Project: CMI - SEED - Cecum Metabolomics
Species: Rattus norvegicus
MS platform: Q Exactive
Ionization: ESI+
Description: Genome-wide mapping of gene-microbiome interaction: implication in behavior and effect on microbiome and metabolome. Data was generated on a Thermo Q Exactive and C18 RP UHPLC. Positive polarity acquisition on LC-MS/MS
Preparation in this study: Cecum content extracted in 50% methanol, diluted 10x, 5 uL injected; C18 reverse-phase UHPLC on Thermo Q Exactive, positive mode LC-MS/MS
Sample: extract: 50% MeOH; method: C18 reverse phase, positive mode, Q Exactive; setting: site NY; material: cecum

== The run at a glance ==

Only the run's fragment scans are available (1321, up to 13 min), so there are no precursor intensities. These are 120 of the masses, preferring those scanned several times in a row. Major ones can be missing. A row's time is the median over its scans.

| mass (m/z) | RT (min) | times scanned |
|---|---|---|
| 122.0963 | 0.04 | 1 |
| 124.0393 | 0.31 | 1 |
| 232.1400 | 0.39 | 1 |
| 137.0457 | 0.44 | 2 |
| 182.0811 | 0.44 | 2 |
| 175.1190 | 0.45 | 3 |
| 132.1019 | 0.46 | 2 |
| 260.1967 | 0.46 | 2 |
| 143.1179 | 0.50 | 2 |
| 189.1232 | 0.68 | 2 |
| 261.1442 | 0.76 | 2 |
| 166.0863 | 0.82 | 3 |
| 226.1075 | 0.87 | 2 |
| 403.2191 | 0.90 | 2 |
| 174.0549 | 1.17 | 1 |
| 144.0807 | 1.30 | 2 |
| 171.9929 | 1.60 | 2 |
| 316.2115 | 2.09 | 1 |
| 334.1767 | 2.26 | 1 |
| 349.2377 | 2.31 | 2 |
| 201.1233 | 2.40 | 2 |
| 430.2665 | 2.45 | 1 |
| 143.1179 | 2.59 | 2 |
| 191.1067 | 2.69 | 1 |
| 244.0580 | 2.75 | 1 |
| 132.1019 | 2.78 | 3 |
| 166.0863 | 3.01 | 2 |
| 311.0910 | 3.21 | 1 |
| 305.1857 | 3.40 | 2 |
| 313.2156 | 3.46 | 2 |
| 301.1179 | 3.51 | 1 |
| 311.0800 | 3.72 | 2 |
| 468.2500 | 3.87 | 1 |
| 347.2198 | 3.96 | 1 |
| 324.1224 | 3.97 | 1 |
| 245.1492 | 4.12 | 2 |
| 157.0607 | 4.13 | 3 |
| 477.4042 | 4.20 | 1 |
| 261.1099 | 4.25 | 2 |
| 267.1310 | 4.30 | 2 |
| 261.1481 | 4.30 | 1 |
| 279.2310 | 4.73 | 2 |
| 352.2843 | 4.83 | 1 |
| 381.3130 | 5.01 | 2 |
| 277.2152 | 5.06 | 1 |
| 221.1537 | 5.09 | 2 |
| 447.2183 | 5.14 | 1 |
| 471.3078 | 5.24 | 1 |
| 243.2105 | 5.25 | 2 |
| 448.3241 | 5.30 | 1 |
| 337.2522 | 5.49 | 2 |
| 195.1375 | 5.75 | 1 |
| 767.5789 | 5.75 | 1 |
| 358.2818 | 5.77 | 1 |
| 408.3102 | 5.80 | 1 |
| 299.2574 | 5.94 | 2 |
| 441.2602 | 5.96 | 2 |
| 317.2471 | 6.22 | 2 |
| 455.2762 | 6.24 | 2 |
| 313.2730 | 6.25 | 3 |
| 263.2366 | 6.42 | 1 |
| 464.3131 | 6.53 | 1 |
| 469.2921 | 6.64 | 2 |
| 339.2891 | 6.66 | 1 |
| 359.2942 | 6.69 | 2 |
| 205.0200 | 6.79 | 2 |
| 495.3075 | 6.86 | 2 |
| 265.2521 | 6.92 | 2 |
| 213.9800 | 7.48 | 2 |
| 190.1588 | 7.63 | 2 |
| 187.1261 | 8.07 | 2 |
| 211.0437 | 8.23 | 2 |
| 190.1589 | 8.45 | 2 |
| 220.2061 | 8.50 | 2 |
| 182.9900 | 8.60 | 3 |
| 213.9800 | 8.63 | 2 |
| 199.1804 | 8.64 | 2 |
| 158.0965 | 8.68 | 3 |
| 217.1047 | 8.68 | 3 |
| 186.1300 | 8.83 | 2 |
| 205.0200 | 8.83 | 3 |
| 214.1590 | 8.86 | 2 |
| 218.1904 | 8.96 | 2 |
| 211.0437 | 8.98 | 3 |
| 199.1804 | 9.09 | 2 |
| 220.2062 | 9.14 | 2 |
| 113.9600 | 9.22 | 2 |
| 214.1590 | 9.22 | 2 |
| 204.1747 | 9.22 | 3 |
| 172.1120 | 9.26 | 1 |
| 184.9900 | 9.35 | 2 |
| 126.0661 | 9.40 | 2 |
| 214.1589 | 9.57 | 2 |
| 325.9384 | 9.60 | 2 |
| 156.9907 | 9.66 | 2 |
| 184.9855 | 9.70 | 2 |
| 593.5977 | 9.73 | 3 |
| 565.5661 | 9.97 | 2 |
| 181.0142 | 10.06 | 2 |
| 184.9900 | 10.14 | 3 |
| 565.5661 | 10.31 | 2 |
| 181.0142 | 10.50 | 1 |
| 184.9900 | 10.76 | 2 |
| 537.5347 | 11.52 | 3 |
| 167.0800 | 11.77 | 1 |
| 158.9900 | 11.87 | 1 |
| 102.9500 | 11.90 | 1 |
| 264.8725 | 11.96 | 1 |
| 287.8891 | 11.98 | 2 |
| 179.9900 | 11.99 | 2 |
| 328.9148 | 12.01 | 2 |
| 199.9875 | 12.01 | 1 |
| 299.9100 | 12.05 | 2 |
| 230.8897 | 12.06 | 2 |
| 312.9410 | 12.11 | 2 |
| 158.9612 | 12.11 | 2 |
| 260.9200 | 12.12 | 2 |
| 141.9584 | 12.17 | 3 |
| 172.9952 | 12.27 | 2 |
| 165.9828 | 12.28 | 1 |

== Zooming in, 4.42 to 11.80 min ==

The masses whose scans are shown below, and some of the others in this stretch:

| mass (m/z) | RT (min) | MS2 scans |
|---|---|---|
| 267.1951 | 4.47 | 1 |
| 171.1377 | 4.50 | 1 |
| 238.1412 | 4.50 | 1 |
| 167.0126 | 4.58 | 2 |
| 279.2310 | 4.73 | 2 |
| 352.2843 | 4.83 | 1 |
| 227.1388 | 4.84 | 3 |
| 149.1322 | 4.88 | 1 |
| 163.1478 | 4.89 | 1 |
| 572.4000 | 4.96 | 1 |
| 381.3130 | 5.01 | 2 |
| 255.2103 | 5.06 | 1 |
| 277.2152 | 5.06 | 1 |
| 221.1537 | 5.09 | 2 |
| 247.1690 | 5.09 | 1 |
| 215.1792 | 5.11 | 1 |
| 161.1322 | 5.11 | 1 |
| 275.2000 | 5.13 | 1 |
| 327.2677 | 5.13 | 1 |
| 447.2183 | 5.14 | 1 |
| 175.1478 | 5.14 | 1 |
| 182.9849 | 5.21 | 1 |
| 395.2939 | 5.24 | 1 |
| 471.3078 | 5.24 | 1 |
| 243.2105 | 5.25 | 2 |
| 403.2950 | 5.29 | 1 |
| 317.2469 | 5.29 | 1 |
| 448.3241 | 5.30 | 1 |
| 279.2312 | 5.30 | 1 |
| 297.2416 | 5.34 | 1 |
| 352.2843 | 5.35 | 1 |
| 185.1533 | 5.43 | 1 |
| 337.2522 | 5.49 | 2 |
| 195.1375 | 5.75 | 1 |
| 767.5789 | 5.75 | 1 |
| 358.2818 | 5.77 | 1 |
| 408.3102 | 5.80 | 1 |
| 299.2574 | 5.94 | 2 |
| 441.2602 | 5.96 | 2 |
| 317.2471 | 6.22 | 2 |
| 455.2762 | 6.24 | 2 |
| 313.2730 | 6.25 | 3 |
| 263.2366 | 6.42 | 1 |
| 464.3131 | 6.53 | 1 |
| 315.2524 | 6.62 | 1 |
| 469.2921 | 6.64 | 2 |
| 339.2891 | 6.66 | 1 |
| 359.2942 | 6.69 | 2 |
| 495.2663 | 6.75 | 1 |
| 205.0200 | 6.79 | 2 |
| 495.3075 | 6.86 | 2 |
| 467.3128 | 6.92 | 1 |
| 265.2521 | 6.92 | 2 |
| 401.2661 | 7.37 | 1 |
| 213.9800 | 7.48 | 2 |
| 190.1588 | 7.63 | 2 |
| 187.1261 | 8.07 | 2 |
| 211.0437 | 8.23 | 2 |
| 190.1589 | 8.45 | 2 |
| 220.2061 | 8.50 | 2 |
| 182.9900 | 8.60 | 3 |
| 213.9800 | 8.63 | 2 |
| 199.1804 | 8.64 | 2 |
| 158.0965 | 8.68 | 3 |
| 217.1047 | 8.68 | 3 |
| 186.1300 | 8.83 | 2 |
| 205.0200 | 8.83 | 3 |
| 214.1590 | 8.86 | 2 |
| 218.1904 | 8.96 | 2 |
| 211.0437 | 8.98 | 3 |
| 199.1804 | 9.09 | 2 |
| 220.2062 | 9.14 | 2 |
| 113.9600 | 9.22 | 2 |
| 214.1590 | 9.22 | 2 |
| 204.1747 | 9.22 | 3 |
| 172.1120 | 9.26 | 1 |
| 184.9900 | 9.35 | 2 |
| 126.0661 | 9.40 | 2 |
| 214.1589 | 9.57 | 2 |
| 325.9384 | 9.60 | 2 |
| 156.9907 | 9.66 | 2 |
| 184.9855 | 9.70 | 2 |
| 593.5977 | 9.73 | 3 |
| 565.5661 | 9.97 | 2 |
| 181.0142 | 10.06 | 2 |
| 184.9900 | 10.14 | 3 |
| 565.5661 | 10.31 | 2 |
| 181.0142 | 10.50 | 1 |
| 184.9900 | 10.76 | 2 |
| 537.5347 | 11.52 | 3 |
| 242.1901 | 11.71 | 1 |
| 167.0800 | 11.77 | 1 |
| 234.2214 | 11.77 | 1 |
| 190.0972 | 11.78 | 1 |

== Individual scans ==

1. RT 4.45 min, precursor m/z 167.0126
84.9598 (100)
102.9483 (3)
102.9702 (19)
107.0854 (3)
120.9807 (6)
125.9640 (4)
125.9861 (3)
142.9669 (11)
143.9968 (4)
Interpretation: Likely inorganic or metal-containing ion. Estimated probability 0.80.

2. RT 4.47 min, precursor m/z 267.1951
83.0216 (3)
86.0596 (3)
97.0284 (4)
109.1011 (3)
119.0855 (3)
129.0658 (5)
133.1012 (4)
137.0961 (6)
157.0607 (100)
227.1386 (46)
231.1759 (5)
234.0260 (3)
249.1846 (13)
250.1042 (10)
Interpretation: Tentative composition C16H27O3+. Much of the strong signal is not assigned to this ion.

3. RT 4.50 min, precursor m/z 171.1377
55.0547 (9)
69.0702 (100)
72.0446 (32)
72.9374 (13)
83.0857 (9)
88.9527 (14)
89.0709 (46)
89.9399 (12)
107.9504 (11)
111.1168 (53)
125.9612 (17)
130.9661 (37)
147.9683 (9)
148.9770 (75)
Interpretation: Composition C10H19O2+; not identified further. Much of the strong signal is not assigned to this ion.

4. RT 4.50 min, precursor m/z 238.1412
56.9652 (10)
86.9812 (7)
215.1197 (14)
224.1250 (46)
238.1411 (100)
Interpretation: Likely formula C11H21NO3 ([M+Na]+, ion C11H21NNaO3+). Estimated probability 0.77.
Annotated peaks:
- 238.1411: C11H21NNaO3+ precursor
- 224.1250: C10H19NNaO3+
Structure candidates for C11H21NO3 [M+Na]+, most likely first:
- Ethyl 3-(N-butylacetamido)propionate, CCCCN(CCC(=O)OCC)C(C)=O (0.32)
- Ala-C8:0, CCCCCCCC(=O)NC(C)C(=O)O (0.07)
- Hexaminolevulinate, CCCCCCOC(=O)CCC(=O)CN (0.07)
- not listed (0.54)

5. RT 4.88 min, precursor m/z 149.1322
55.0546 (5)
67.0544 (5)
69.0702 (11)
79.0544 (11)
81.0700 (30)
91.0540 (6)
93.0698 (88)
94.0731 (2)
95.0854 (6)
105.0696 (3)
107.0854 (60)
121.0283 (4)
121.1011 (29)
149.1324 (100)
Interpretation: Composition C11H17+; not identified further. Estimated probability 1.00.
Annotated peaks:
- 149.1324: C11H17+ precursor
- 121.1011: C9H13+
- 107.0854: C8H11+
- 95.0854: C7H11+
- 93.0698: C7H9+
- 91.0540: C7H7+
- 81.0700: C6H9+
- 79.0544: C6H7+
- 69.0702: C5H9+
- 67.0544: C5H7+
- 55.0546: C4H7+

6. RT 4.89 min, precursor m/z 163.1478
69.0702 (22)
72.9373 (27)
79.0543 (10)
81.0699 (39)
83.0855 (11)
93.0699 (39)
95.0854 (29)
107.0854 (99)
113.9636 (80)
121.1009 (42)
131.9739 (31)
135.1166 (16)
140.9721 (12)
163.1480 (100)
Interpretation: Composition C12H19+; not identified further. Estimated probability 0.99.
Annotated peaks:
- 163.1480: C12H19+ precursor
- 135.1166: C10H15+
- 121.1009: C9H13+
- 107.0854: C8H11+
- 95.0854: C7H11+
- 93.0699: C7H9+
- 83.0855: C6H11+
- 81.0699: C6H9+
- 79.0543: C6H7+
- 69.0702: C5H9+

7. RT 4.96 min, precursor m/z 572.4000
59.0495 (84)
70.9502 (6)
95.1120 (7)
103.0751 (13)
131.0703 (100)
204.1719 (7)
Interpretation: Likely formula C27H54O11 ([M+NH4]+, ion C27H58NO11+). Estimated probability 0.98.
Annotated peaks:
- 131.0703: C6H11O3+
- 103.0751: C5H11O2+
- 59.0495: C3H7O+
Structure candidates for C27H54O11 [M+NH4]+, most likely first:
- CC(O)COC(C)COC(C)COC(C)COC(C)COC(C)COC(C)COC(C)COC(C)C(=O)O (in silico) (0.10)
- CC(O)COC(C)COC(C)COC(C)C(=O)OC(C)COC(C)COC(C)COC(C)COC(C)CO (0.08)
- CC(O)COC(C)COC(C)COC(C)COC(C)COC(C)COC(C)COC(C)COCCC(=O)O (0.07)
- not listed (0.75)

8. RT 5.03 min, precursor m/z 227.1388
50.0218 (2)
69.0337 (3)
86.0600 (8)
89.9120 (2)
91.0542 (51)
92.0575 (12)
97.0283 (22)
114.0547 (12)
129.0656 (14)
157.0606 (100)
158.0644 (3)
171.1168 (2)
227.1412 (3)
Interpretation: Likely formula C11H18N2O3 ([M+H]+, ion C11H19N2O3+). Estimated probability 0.97. Class: Azolidines.
Annotated peaks:
- 227.1412: C11H19N2O3+ precursor
- 157.0606: C6H9N2O3+
- 129.0656: C5H9N2O2+
- 114.0547: C5H8NO2+
- 97.0283: C5H5O2+
- 91.0542: C7H7+
- 86.0600: C4H8NO+

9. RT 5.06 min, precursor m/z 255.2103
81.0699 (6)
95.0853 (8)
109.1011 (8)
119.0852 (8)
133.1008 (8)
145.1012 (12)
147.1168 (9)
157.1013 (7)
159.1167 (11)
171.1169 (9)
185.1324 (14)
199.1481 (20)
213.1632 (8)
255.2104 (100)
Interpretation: Composition C19H27+; not identified further. Estimated probability 1.00.
Annotated peaks:
- 255.2104: C19H27+ precursor
- 213.1632: C16H21+
- 199.1481: C15H19+
- 185.1324: C14H17+
- 171.1169: C13H15+
- 159.1167: C12H15+
- 157.1013: C12H13+
- 147.1168: C11H15+
- 145.1012: C11H13+
- 133.1008: C10H13+
- 119.0852: C9H11+
- 109.1011: C8H13+
- 95.0853: C7H11+
- 81.0699: C6H9+

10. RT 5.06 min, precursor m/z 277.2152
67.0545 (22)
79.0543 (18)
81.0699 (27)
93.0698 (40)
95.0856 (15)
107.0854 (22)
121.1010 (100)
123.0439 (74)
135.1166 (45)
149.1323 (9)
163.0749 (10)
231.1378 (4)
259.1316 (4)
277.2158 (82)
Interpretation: Composition C18H29O2+; not identified further. Estimated probability 1.00. Class: Fatty Acyls.
Annotated peaks:
- 277.2158: C18H29O2+ precursor
- 163.0749: C10H11O2+
- 149.1323: C11H17+
- 135.1166: C10H15+
- 123.0439: C7H7O2+
- 121.1010: C9H13+
- 107.0854: C8H11+
- 95.0856: C7H11+
- 93.0698: C7H9+
- 81.0699: C6H9+
- 79.0543: C6H7+
- 67.0545: C5H7+

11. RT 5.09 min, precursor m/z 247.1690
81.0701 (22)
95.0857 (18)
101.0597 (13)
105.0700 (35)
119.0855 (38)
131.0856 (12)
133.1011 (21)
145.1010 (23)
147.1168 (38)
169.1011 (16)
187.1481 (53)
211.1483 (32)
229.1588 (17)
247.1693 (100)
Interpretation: Composition C16H23O2+; not identified further. Estimated probability 1.00.
Annotated peaks:
- 247.1693: C16H23O2+ precursor
- 229.1588: C16H21O+
- 211.1483: C16H19+
- 187.1481: C14H19+
- 169.1011: C13H13+
- 147.1168: C11H15+
- 145.1010: C11H13+
- 133.1011: C10H13+
- 131.0856: C10H11+
- 119.0855: C9H11+
- 105.0700: C8H9+
- 101.0597: C5H9O2+
- 95.0857: C7H11+
- 81.0701: C6H9+

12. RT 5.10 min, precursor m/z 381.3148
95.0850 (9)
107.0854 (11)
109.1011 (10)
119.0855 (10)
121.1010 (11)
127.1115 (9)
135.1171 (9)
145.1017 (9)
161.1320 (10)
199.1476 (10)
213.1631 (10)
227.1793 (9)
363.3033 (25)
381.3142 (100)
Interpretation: Composition C27H41O+; not identified further. Estimated probability 0.99. Class: Steroids and steroid derivatives.
Annotated peaks:
- 381.3142: C27H41O+ precursor
- 363.3033: C27H39+
- 227.1793: C17H23+
- 213.1631: C16H21+
- 199.1476: C15H19+
- 161.1320: C12H17+
- 145.1017: C11H13+
- 135.1171: C10H15+
- 127.1115: C8H15O+
- 121.1010: C9H13+
- 119.0855: C9H11+
- 109.1011: C8H13+
- 107.0854: C8H11+
- 95.0850: C7H11+
Structure candidates, most likely first:
- Secalciferol, C=C1CCC(O)CC1=CC=C1CCCC2(C)C1CCC2C(C)CCC(O)C(C)(C)O as [M+H-2H2O]+ (0.07)
- CC(C)C(=O)C=CC(C)C1CCC2C3=CC=C4CCCCC4(C)C3CCC21C as [M+H]+ (0.04)
- C=C(C)CC=CC(C)C1CCC2C3=CC=C4CC(O)CCC4(C)C3CCC21C as [M+H]+ (0.04)
- CC(C)C(=O)CCC(C)C1CCC2C3CCC4CC(=O)CCC4(C)C3CC(O)C12C as [M+H-2H2O]+ (in silico) (0.04)
- not listed (0.81)

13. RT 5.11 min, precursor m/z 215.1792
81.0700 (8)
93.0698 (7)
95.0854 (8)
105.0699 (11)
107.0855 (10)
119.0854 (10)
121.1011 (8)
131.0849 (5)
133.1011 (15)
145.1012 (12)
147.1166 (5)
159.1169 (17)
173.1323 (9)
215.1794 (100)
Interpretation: Composition C16H23+; not identified further. Estimated probability 1.00.
Annotated peaks:
- 215.1794: C16H23+ precursor
- 173.1323: C13H17+
- 159.1169: C12H15+
- 147.1166: C11H15+
- 145.1012: C11H13+
- 133.1011: C10H13+
- 131.0849: C10H11+
- 121.1011: C9H13+
- 119.0854: C9H11+
- 107.0855: C8H11+
- 105.0699: C8H9+
- 95.0854: C7H11+
- 93.0698: C7H9+
- 81.0700: C6H9+

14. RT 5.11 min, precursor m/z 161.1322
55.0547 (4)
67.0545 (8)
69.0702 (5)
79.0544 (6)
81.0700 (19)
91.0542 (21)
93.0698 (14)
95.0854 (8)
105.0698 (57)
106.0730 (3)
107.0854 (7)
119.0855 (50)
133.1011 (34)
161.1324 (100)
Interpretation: Composition C12H17+; not identified further. Estimated probability 0.99.
Annotated peaks:
- 161.1324: C12H17+ precursor
- 133.1011: C10H13+
- 119.0855: C9H11+
- 107.0854: C8H11+
- 105.0698: C8H9+
- 95.0854: C7H11+
- 93.0698: C7H9+
- 91.0542: C7H7+
- 81.0700: C6H9+
- 79.0544: C6H7+
- 69.0702: C5H9+
- 67.0545: C5H7+
- 55.0547: C4H7+

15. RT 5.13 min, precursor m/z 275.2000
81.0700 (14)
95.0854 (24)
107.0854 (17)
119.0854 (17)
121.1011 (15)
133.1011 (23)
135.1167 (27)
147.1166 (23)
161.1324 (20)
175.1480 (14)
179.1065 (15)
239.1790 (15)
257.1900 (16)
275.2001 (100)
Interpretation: Composition C18H27O2+; not identified further. Estimated probability 1.00.
Annotated peaks:
- 275.2001: C18H27O2+ precursor
- 257.1900: C18H25O+
- 239.1790: C18H23+
- 179.1065: C11H15O2+
- 175.1480: C13H19+
- 161.1324: C12H17+
- 147.1166: C11H15+
- 135.1167: C10H15+
- 133.1011: C10H13+
- 121.1011: C9H13+
- 119.0854: C9H11+
- 107.0854: C8H11+
- 95.0854: C7H11+
- 81.0700: C6H9+

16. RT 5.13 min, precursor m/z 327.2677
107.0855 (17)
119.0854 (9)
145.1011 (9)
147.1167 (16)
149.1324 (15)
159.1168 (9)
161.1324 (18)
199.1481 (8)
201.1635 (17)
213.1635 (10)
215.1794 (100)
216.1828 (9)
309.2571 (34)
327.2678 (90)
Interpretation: Composition C23H35O+; not identified further. Estimated probability 0.96. Class: Steroids and steroid derivatives.
Annotated peaks:
- 327.2678: C23H35O+ precursor
- 309.2571: C23H33+
- 215.1794: C16H23+
- 213.1635: C16H21+
- 201.1635: C15H21+
- 199.1481: C15H19+
- 161.1324: C12H17+
- 159.1168: C12H15+
- 149.1324: C11H17+
- 147.1167: C11H15+
- 145.1011: C11H13+
- 119.0854: C9H11+
- 107.0855: C8H11+

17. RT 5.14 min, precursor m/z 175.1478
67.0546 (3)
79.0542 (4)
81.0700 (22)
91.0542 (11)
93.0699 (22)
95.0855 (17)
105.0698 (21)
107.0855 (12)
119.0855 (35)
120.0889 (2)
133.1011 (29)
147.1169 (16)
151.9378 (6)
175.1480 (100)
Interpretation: Composition C13H19+; not identified further. Estimated probability 1.00.
Annotated peaks:
- 175.1480: C13H19+ precursor
- 147.1169: C11H15+
- 133.1011: C10H13+
- 119.0855: C9H11+
- 107.0855: C8H11+
- 105.0698: C8H9+
- 95.0855: C7H11+
- 93.0699: C7H9+
- 91.0542: C7H7+
- 81.0700: C6H9+
- 79.0542: C6H7+
- 67.0546: C5H7+

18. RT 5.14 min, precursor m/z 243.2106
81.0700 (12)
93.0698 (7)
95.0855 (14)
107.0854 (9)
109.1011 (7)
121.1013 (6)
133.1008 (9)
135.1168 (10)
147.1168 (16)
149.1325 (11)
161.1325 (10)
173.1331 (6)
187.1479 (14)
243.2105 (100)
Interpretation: Composition C18H27+; not identified further. Estimated probability 1.00.
Annotated peaks:
- 243.2105: C18H27+ precursor
- 187.1479: C14H19+
- 173.1331: C13H17+
- 161.1325: C12H17+
- 149.1325: C11H17+
- 147.1168: C11H15+
- 135.1168: C10H15+
- 133.1008: C10H13+
- 121.1013: C9H13+
- 109.1011: C8H13+
- 107.0854: C8H11+
- 95.0855: C7H11+
- 93.0698: C7H9+
- 81.0700: C6H9+

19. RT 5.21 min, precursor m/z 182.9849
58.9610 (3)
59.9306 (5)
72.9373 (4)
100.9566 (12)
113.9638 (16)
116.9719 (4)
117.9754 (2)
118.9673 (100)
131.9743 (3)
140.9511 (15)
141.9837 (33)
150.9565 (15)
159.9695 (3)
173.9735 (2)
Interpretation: Likely inorganic or metal-containing ion. Estimated probability 0.80.

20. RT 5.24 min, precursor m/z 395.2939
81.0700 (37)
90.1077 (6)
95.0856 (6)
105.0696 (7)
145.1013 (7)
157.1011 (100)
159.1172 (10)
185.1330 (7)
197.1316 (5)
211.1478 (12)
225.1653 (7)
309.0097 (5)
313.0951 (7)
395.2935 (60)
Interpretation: Composition C27H39O2+; not identified further. Estimated probability 0.99.
Annotated peaks:
- 395.2935: C27H39O2+ precursor
- 211.1478: C16H19+
- 197.1316: C15H17+
- 185.1330: C14H17+
- 159.1172: C12H15+
- 157.1011: C12H13+
- 145.1013: C11H13+
- 105.0696: C8H9+
- 95.0856: C7H11+
- 81.0700: C6H9+

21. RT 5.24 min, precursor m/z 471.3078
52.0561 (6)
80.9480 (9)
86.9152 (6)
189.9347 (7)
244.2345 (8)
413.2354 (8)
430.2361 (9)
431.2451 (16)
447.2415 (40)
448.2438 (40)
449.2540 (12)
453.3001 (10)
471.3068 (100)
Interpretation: Tentative composition C27H44NaO5+. A better scan would help confirm this. Much of the strong signal is not assigned to this ion.

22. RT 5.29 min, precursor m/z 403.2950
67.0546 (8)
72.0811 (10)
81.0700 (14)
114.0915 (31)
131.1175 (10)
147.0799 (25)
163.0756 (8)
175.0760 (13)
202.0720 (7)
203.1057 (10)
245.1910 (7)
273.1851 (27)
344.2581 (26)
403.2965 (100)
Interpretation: Tentative composition C24H39N2O3+. Estimated probability 0.60.
Annotated peaks:
- 403.2965: C24H39N2O3+ precursor
- 344.2581: C22H34NO2+
- 273.1851: C18H25O2+
- 245.1910: C17H25O+
- 203.1057: C13H15O2+
- 175.0760: C11H11O2+
- 163.0756: C10H11O2+
- 147.0799: C10H11O+
- 131.1175: C6H15N2O+
- 114.0915: C6H12NO+
- 81.0700: C6H9+
- 72.0811: C4H10N+
- 67.0546: C5H7+

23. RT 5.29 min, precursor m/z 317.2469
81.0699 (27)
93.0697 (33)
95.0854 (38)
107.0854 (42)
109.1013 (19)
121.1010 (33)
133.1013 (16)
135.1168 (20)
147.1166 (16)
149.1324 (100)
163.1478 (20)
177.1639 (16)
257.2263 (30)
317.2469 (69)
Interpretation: Composition C21H33O2+; not identified further. Estimated probability 1.00.
Annotated peaks:
- 317.2469: C21H33O2+ precursor
- 257.2263: C19H29+
- 177.1639: C13H21+
- 163.1478: C12H19+
- 149.1324: C11H17+
- 147.1166: C11H15+
- 135.1168: C10H15+
- 133.1013: C10H13+
- 121.1010: C9H13+
- 109.1013: C8H13+
- 107.0854: C8H11+
- 95.0854: C7H11+
- 93.0697: C7H9+
- 81.0699: C6H9+

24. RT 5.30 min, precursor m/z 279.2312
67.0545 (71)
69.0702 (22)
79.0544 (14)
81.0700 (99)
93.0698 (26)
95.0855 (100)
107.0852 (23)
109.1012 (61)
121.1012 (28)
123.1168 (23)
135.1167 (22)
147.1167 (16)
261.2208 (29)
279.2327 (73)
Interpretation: Composition C18H31O2+; not identified further. Estimated probability 1.00. Class: Fatty Acyls.
Annotated peaks:
- 279.2327: C18H31O2+ precursor
- 261.2208: C18H29O+
- 147.1167: C11H15+
- 135.1167: C10H15+
- 123.1168: C9H15+
- 121.1012: C9H13+
- 109.1012: C8H13+
- 107.0852: C8H11+
- 95.0855: C7H11+
- 93.0698: C7H9+
- 81.0700: C6H9+
- 79.0544: C6H7+
- 69.0702: C5H9+
- 67.0545: C5H7+

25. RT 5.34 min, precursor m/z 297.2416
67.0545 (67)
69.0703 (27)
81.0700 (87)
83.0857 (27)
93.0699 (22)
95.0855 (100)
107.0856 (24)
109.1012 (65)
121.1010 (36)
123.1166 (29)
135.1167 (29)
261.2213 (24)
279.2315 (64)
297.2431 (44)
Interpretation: A weak lead: FA 18:1;O2, C18H34O4, [M+H-H2O]+. Estimated probability 0.55.
Annotated peaks:
- 297.2431: C18H33O3+ precursor
- 279.2315: C18H31O2+
- 261.2213: C18H29O+
- 135.1167: C10H15+
- 123.1166: C9H15+
- 121.1010: C9H13+
- 109.1012: C8H13+
- 107.0856: C8H11+
- 95.0855: C7H11+
- 93.0699: C7H9+
- 83.0857: C6H11+
- 81.0700: C6H9+
- 69.0703: C5H9+
- 67.0545: C5H7+

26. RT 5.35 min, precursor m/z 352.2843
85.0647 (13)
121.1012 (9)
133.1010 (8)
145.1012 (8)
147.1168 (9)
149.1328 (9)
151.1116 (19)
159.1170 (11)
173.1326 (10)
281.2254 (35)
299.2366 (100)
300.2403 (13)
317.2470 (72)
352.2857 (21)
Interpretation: Composition C21H38NO3+; not identified further. Estimated probability 1.00. Class: Steroids and steroid derivatives.
Annotated peaks:
- 352.2857: C21H38NO3+ precursor
- 317.2470: C21H33O2+
- 299.2366: C21H31O+
- 281.2254: C21H29+
- 173.1326: C13H17+
- 159.1170: C12H15+
- 151.1116: C10H15O+
- 149.1328: C11H17+
- 147.1168: C11H15+
- 145.1012: C11H13+
- 133.1010: C10H13+
- 121.1012: C9H13+
- 85.0647: C5H9O+
Structure candidates for C21H34O3 [M+NH4]+, most likely first:
- CC(=O)C1CCC2C3CC(O)C4CC(O)CCC4(C)C3CCC12C (0.43)
- 5alpha-pregnan-3alpha,11beta-diol-20-one, CC(=O)C1CCC2C3CCC4CC(O)CCC4(C)C3C(O)CC12C (0.23)
- 3alpha,12alpha-Dihydroxy-5beta-pregnan-20-one, CC(=O)C1CCC2C3CCC4CC(O)CCC4(C)C3CC(O)C12C (0.05)
- 3beta,14beta-dihydroxy-5beta-pregnane-20-one, CC(=O)C1CCC2(O)C3CCC4CC(O)CCC4(C)C3CCC12C (0.03)
- CC(=O)C1CCC2C3C(O)CC4CC(O)CCC4(C)C3CCC12C (0.03)
- not listed (0.23)

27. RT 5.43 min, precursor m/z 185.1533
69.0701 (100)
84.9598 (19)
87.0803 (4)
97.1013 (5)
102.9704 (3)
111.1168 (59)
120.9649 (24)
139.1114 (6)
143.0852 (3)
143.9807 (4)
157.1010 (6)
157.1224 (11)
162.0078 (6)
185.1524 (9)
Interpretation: Tentative composition C11H21O2+. This spectrum alone may not be enough to confirm it. Estimated probability 0.60.
Annotated peaks:
- 185.1524: C11H21O2+ precursor
- 157.1224: C9H17O2+
- 139.1114: C9H15O+
- 111.1168: C8H15+
- 97.1013: C7H13+
- 69.0701: C5H9+

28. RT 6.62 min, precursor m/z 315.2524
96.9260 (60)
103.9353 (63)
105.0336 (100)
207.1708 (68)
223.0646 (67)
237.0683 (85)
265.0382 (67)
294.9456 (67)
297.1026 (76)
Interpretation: Likely formula C18H34O4 ([M+H]+, ion C18H35O4+).

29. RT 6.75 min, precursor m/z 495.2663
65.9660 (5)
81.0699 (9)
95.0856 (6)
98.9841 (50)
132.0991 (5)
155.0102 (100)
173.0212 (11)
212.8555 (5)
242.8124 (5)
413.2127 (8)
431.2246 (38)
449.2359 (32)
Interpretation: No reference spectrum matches. No formula scored well. By mass alone: 95.0856 C7H11+, 81.0699 C6H9+.

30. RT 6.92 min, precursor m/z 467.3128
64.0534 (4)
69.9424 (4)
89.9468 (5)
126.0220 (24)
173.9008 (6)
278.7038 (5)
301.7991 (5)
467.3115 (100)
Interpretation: Tentative composition C28H44NaO4+. This ion alone may not settle the call.

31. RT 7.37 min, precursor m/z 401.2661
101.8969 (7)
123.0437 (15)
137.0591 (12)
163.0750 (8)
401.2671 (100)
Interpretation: A weak lead: MG 20:4, C23H38O4, [M+Na]+. This ion alone may not settle the call. Estimated probability 0.82.
Annotated peaks:
- 401.2671: C23H38NaO4+ precursor
- 163.0750: C10H11O2+
- 137.0591: C8H9O2+
- 123.0437: C7H7O2+

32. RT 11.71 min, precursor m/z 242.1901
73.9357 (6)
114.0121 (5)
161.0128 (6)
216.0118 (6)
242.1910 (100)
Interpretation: Tentative composition C17H24N+.

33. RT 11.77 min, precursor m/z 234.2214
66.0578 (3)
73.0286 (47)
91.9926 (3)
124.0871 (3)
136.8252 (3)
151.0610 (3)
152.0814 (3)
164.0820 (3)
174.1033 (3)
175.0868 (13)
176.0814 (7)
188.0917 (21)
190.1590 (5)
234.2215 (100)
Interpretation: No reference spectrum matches. No formula scored well.

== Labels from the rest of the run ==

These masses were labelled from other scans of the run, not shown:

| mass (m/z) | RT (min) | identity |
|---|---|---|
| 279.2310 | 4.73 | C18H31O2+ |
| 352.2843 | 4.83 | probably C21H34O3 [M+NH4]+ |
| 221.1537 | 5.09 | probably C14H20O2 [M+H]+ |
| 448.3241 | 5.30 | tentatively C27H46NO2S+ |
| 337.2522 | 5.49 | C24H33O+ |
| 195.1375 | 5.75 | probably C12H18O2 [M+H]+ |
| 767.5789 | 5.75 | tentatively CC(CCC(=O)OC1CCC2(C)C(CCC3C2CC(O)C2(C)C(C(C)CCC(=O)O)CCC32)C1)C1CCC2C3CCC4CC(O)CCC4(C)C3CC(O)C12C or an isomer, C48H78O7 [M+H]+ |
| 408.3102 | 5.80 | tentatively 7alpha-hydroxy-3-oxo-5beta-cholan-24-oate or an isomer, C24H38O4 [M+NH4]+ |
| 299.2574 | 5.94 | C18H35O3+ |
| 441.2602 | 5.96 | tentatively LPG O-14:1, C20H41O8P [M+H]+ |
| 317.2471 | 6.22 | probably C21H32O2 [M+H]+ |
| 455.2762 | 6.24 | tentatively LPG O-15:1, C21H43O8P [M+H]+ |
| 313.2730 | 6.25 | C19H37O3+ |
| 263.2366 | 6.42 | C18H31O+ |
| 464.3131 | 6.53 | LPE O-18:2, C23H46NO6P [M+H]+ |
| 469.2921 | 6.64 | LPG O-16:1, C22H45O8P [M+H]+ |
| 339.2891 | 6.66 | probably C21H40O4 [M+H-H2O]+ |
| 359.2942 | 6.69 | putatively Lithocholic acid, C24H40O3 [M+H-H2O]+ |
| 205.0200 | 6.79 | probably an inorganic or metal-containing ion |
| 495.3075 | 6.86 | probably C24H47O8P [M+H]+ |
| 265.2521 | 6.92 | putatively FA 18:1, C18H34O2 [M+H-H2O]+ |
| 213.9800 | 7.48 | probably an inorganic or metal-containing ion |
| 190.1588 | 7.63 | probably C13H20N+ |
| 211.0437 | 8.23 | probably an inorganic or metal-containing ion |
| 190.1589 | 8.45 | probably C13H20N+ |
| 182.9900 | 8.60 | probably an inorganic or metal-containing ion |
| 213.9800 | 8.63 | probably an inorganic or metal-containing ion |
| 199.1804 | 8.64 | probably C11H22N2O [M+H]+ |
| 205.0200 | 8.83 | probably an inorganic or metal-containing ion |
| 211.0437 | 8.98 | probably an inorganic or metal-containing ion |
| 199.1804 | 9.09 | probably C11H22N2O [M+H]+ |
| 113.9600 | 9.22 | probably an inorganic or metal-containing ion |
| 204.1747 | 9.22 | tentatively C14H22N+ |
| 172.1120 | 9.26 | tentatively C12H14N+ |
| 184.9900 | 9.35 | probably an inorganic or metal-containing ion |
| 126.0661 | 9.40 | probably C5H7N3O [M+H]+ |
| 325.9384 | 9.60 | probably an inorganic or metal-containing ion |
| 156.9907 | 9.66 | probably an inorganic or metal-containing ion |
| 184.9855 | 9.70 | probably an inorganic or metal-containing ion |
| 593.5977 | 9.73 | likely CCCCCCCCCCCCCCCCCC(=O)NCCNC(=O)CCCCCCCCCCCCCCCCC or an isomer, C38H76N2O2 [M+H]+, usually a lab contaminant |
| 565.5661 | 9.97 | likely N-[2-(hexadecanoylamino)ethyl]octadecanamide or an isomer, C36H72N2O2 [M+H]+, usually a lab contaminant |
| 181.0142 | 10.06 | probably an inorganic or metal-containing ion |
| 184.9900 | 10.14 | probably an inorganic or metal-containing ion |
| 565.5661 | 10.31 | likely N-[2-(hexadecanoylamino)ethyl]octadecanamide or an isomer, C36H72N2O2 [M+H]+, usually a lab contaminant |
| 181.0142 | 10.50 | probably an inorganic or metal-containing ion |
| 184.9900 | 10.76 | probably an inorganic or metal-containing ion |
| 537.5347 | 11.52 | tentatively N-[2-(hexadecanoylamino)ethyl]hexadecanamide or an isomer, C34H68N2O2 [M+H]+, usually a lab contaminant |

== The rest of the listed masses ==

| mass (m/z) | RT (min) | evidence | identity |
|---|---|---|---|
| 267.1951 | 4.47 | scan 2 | tentatively C16H27O3+ (the spectrum may be mixed) |
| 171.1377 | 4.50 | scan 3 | probably C10H19O2+ (the spectrum may be mixed) |
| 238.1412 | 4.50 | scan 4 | probably C11H21NO3 [M+Na]+ |
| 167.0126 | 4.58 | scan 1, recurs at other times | probably an inorganic or metal-containing ion (perhaps background, or a peak's tail) |
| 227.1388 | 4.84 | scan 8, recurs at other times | probably C11H18N2O3 [M+H]+ (perhaps background, or a peak's tail) |
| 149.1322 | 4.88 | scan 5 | C11H17+ |
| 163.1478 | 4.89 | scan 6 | C12H19+ |
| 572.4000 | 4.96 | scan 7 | probably C27H54O11 [M+NH4]+ |
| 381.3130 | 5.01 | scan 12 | C27H41O+ |
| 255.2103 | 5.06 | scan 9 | C19H27+ |
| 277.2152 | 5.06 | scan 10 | C18H29O2+ |
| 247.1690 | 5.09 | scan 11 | C16H23O2+ |
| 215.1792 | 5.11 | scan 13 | C16H23+ |
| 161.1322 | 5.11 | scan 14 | C12H17+ |
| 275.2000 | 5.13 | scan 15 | C18H27O2+ |
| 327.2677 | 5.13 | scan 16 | C23H35O+ |
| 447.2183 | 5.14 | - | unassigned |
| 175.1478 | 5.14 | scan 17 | C13H19+ |
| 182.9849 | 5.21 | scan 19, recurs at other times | probably an inorganic or metal-containing ion (perhaps background, or a peak's tail) |
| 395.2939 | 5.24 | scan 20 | C27H39O2+ |
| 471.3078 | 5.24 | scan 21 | tentatively C27H44NaO5+ (the spectrum may be mixed) |
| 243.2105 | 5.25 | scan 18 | C18H27+ |
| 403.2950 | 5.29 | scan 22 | tentatively C24H39N2O3+ |
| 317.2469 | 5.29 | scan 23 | C21H33O2+ |
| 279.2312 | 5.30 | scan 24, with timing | probably [M+H-2H2O]+ of the molecule that gives 297.2416 (tentatively FA 18:1;O2) |
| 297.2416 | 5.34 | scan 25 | tentatively FA 18:1;O2, C18H34O4 [M+H-H2O]+ |
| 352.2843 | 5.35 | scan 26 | C21H38NO3+ |
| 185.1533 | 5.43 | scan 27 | tentatively C11H21O2+ |
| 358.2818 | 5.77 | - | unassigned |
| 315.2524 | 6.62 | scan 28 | probably C18H34O4 [M+H]+ |
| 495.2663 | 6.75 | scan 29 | unassigned |
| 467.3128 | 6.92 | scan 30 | tentatively C28H44NaO4+ |
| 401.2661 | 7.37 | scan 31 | tentatively MG 20:4, C23H38O4 [M+Na]+ |
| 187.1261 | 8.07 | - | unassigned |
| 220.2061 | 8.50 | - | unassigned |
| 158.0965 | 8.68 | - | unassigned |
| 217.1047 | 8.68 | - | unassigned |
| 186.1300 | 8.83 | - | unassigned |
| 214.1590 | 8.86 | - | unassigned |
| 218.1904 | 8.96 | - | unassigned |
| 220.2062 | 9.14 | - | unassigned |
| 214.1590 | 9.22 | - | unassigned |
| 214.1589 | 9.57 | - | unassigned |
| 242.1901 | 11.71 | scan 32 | tentatively C17H24N+ |
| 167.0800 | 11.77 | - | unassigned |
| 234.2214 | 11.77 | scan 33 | unassigned |
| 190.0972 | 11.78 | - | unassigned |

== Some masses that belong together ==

- At 5.34 min, 2 masses probably come from one molecule, tentatively FA 18:1;O2 (C18H34O4): 297.2416 [M+H-H2O]+ and 279.2312 [M+H-2H2O]+.